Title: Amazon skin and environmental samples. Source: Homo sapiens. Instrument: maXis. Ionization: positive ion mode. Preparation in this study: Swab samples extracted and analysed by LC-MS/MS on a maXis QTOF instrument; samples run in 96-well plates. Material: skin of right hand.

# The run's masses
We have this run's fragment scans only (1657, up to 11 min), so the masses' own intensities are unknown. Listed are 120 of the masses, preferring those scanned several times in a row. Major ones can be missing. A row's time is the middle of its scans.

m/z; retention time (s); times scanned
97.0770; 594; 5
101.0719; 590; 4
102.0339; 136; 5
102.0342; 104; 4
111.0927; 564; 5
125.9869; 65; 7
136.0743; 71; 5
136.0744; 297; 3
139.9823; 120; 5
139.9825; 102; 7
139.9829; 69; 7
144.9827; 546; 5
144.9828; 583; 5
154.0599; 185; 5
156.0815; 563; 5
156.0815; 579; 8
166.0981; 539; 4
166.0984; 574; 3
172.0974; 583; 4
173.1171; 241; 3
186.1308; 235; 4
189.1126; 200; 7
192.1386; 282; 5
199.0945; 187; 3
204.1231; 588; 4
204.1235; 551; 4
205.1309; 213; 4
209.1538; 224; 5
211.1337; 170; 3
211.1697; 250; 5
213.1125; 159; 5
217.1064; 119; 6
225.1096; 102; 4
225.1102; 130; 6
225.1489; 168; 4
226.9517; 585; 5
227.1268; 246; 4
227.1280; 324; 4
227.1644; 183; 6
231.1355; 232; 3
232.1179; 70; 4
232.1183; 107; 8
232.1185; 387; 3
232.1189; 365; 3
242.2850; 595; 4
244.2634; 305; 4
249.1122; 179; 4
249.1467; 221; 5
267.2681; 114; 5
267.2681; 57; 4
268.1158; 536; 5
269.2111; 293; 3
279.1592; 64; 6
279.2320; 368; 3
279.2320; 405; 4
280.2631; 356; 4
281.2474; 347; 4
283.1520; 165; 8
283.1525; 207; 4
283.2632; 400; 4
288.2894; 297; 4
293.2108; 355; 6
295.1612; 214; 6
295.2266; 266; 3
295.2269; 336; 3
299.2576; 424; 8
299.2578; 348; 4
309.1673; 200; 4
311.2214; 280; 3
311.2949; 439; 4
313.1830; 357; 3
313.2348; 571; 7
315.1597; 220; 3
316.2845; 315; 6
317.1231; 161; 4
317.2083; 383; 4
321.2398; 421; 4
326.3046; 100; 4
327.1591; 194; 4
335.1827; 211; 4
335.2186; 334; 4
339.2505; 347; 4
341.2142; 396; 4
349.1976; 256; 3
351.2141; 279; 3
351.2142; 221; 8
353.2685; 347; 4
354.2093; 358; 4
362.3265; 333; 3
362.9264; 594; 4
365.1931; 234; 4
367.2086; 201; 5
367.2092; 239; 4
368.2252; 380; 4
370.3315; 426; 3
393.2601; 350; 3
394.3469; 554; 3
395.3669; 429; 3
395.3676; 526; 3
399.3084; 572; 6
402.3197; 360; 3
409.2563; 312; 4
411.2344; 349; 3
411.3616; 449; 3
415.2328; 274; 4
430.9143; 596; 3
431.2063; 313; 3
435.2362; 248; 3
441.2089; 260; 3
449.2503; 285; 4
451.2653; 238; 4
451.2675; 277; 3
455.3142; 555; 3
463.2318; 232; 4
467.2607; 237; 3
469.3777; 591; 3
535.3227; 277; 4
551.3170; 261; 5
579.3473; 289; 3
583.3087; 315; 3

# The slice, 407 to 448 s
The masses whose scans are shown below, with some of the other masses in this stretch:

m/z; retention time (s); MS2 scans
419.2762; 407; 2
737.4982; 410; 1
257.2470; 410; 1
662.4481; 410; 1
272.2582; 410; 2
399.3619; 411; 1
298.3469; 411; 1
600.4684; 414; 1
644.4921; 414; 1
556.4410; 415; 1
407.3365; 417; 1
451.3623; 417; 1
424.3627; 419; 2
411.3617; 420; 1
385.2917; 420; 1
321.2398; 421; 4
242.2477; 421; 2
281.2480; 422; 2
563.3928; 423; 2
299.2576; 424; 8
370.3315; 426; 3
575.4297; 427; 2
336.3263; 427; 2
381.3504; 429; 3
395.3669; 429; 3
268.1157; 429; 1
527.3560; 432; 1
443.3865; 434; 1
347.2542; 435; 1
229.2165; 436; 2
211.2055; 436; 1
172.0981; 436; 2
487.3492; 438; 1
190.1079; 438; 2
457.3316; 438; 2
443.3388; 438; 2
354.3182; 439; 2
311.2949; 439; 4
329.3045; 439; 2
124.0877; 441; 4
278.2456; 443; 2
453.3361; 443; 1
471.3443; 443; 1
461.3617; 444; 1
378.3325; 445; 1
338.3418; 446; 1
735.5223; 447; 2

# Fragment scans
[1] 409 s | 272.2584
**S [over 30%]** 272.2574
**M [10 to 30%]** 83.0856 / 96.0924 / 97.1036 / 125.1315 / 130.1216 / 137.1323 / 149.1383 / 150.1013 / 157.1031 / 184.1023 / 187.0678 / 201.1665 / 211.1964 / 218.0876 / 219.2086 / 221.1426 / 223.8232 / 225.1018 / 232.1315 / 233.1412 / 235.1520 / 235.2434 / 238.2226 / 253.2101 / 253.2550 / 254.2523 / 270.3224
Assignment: The ion is C16H34NO2+. Much of the strong signal is not assigned to this ion.

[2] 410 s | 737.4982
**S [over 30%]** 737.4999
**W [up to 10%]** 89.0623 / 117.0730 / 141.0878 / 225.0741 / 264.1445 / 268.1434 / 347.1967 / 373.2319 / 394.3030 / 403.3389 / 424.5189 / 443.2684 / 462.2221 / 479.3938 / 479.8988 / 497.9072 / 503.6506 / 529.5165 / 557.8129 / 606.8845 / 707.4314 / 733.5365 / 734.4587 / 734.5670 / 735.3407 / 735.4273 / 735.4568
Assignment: Tentative composition C36H74NaO13+. Another ion of the same compound would help confirm this.

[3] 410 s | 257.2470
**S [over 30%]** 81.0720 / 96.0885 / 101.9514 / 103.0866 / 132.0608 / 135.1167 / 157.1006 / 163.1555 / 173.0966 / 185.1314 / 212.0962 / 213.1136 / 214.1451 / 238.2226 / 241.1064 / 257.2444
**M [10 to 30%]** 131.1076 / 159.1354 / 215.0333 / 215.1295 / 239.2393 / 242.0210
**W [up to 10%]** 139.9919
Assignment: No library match. No formula scored well. Fragments with one fitting formula: 131.1076 C7H15O2+.

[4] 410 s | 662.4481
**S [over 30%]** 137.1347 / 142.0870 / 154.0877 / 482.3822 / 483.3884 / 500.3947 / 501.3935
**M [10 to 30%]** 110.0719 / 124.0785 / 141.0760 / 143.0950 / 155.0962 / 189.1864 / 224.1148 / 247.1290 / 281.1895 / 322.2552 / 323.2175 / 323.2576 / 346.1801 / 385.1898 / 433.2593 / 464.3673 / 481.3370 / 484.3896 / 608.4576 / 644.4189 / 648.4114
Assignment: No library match. No formula scored well. Precursor loses C6H10O5 to 500.3947, C6H12O6 to 482.3822. Fragments with one fitting formula: 142.0870 C7H12NO2+.

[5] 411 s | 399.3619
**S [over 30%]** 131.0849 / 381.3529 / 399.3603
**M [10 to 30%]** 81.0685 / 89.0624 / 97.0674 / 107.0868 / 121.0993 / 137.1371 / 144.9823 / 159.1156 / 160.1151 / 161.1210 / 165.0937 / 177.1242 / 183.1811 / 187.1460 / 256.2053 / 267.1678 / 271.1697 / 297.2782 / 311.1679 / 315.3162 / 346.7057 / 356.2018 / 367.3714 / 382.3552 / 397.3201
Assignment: Tentative composition C28H47O+. Much of the strong signal is not assigned to this ion.

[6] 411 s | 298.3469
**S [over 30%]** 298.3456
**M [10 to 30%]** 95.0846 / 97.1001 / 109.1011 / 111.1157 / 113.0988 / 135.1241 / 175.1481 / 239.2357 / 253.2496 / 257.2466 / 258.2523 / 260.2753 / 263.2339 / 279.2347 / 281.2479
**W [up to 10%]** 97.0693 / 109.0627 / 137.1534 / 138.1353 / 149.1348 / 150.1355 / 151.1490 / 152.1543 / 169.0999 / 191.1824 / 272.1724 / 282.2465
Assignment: Tentative composition C20H44N+.

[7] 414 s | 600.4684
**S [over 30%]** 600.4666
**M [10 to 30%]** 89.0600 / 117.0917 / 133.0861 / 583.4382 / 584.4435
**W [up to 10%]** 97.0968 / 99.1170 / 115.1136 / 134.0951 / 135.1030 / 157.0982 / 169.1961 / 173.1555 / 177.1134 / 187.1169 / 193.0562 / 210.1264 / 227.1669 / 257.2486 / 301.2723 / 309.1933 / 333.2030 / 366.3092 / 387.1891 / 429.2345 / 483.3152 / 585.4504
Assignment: Tentatively Polidocanol, CCCCCCCCCCCCOCCOCCOCCOCCOCCOCCOCCOCCOCCO or a related isomer (C30H62O10, [M+NH4]+).

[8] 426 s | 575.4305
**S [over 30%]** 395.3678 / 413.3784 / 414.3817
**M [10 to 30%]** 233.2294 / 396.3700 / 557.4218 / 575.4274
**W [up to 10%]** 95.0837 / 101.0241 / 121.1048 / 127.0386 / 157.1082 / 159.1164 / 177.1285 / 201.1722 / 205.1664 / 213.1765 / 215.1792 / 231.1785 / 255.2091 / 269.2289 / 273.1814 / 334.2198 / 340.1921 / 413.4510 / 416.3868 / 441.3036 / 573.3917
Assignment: The ion is C35H59O6+.
Peak formulas, by exact mass: 101.0241 C4H5O3+; 127.0386 C6H7O3+; 159.1164 C12H15+; 177.1285 C12H17O+; 215.1792 C16H23+; 255.2091 C19H27+; 395.3678 C29H47+; 413.3784 C29H49O+; 557.4218 C35H57O5+ (loss of H2O); 575.4274 precursor

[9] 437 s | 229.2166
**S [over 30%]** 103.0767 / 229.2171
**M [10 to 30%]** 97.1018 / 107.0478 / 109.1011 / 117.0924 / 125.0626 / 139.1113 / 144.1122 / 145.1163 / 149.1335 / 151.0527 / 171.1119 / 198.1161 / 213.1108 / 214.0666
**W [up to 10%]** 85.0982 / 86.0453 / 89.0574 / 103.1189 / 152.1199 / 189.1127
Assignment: The ion is C14H29O2+.

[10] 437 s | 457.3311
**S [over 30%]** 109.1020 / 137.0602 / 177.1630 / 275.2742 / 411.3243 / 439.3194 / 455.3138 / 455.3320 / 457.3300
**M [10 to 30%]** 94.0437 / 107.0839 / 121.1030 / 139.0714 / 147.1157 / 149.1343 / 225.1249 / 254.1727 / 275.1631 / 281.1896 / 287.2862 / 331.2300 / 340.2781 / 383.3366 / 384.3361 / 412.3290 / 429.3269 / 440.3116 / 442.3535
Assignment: The ion is C29H45O4+.

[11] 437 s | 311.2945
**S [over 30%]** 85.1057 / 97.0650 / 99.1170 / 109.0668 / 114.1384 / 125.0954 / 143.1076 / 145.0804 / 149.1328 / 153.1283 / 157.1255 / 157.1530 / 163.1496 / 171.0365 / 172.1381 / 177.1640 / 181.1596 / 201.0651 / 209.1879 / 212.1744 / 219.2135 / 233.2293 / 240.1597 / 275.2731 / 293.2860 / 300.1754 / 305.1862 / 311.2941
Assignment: The ion is C20H39O2+. Much of the strong signal is not assigned to this ion.

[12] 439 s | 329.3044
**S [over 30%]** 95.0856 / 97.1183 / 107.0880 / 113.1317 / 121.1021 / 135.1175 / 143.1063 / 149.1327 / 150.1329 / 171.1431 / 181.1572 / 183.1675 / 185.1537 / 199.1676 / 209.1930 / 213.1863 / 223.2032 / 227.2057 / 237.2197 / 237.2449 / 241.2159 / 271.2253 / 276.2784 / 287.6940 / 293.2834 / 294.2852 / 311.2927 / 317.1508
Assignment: Tentative composition C20H41O3+.

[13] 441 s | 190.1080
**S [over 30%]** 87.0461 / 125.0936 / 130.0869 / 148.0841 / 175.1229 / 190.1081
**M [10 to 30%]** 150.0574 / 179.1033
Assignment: Tentative composition C8H16NO4+.

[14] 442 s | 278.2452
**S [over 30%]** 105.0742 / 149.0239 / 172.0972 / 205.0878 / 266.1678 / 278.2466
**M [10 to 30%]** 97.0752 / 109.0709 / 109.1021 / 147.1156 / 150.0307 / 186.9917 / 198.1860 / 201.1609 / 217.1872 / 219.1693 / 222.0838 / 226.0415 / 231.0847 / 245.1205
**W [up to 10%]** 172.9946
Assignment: Tentative composition C16H33NNaO+. Another ion of the same compound would help confirm this.

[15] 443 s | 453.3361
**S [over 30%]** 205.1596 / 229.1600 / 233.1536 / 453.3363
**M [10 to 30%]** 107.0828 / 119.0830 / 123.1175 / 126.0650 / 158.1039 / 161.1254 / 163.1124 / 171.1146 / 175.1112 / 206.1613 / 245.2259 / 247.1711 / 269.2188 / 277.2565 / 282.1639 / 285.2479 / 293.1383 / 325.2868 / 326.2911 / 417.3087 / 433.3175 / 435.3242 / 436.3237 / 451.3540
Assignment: The ion is C30H45O3+.

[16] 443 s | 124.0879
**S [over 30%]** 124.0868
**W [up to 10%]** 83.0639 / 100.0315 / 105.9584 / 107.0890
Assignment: Tentative composition C6H10N3+. A better scan would help confirm this.

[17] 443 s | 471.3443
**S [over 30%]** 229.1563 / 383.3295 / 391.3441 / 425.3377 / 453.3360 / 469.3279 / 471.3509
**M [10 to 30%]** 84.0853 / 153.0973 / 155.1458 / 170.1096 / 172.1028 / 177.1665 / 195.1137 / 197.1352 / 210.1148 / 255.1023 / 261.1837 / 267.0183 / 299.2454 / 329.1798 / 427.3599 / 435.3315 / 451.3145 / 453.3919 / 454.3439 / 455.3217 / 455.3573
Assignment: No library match. No formula scored well. Precursor loses CH2O2 to 425.3377.

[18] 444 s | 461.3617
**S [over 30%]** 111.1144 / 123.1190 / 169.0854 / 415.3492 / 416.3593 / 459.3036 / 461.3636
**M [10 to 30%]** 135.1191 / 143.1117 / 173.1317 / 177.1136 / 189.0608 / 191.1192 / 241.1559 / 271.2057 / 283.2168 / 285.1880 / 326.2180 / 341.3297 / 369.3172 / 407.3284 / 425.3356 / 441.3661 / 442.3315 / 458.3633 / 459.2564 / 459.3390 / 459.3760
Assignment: Tentative composition C29H49O4+. A better scan would help confirm this. Much of the strong signal is not assigned to this ion.

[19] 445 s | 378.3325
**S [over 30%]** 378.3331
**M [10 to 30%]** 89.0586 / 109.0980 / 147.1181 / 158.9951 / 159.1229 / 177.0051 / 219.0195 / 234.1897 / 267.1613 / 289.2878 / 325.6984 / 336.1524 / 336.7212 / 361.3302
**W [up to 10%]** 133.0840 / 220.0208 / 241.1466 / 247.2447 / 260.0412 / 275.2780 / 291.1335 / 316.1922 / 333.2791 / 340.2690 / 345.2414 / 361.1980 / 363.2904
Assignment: Tentative composition C22H45NNaO2+. Another ion of the same compound would help confirm this.

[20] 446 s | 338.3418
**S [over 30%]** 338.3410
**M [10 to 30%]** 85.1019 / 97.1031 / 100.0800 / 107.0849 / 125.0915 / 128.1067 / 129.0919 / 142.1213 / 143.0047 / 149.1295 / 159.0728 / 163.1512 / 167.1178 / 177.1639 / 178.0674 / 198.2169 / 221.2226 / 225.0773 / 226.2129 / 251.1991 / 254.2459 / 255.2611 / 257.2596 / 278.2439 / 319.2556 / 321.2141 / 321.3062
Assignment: Tentative composition C22H44NO+. A better scan would help confirm this. Much of the strong signal is not assigned to this ion.

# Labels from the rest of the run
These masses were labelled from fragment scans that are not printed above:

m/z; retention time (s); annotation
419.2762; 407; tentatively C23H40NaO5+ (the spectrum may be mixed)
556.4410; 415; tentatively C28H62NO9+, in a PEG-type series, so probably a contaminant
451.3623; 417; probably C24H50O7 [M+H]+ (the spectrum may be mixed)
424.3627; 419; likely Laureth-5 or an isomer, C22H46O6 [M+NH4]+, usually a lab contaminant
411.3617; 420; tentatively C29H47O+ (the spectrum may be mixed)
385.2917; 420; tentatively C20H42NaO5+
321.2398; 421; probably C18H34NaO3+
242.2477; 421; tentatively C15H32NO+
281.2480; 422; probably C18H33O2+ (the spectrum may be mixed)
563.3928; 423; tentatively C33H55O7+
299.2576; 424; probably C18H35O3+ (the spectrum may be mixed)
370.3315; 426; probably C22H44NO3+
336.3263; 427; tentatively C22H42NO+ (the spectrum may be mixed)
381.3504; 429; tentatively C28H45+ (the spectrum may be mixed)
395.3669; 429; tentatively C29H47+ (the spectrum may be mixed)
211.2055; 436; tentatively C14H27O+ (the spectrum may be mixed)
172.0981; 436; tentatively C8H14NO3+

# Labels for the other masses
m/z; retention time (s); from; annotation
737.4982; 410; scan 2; tentatively C36H74NaO13+
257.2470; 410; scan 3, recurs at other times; no label (perhaps background, or a peak's tail)
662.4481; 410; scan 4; no label
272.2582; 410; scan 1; probably C16H34NO2+ (the spectrum may be mixed)
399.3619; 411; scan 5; tentatively C28H47O+ (the spectrum may be mixed)
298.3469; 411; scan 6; tentatively C20H44N+
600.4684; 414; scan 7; tentatively Polidocanol or an isomer, C30H62O10 [M+NH4]+, usually a lab contaminant
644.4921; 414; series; likely a PEG-type polymer or detergent, in a series with steps of C2H4O
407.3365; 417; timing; probably [M+H]+ of the molecule that gives 424.3627 (likely Laureth-5 or an isomer), usually a lab contaminant
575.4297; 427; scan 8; C35H59O6+
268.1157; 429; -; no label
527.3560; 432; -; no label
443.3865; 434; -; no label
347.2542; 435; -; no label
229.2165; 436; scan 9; probably C14H29O2+
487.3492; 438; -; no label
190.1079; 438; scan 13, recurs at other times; tentatively C8H16NO4+ (perhaps background, or a peak's tail)
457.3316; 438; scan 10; probably C29H45O4+
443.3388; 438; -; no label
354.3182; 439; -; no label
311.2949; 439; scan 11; probably C20H39O2+ (the spectrum may be mixed)
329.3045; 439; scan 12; tentatively C20H41O3+
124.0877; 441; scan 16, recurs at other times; tentatively C6H10N3+ (perhaps background, or a peak's tail)
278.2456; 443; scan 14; tentatively C16H33NNaO+
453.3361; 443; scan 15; probably C30H45O3+
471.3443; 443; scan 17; no label
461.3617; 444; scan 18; tentatively C29H49O4+ (the spectrum may be mixed)
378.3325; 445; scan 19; tentatively C22H45NNaO2+
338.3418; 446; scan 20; tentatively C22H44NO+ (the spectrum may be mixed)
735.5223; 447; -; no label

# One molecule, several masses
- At 419 s, 2 masses probably come from one molecule, likely Laureth-5 or an isomer (C22H46O6), usually a lab contaminant: 424.3627 [M+NH4]+ and 407.3365 [M+H]+.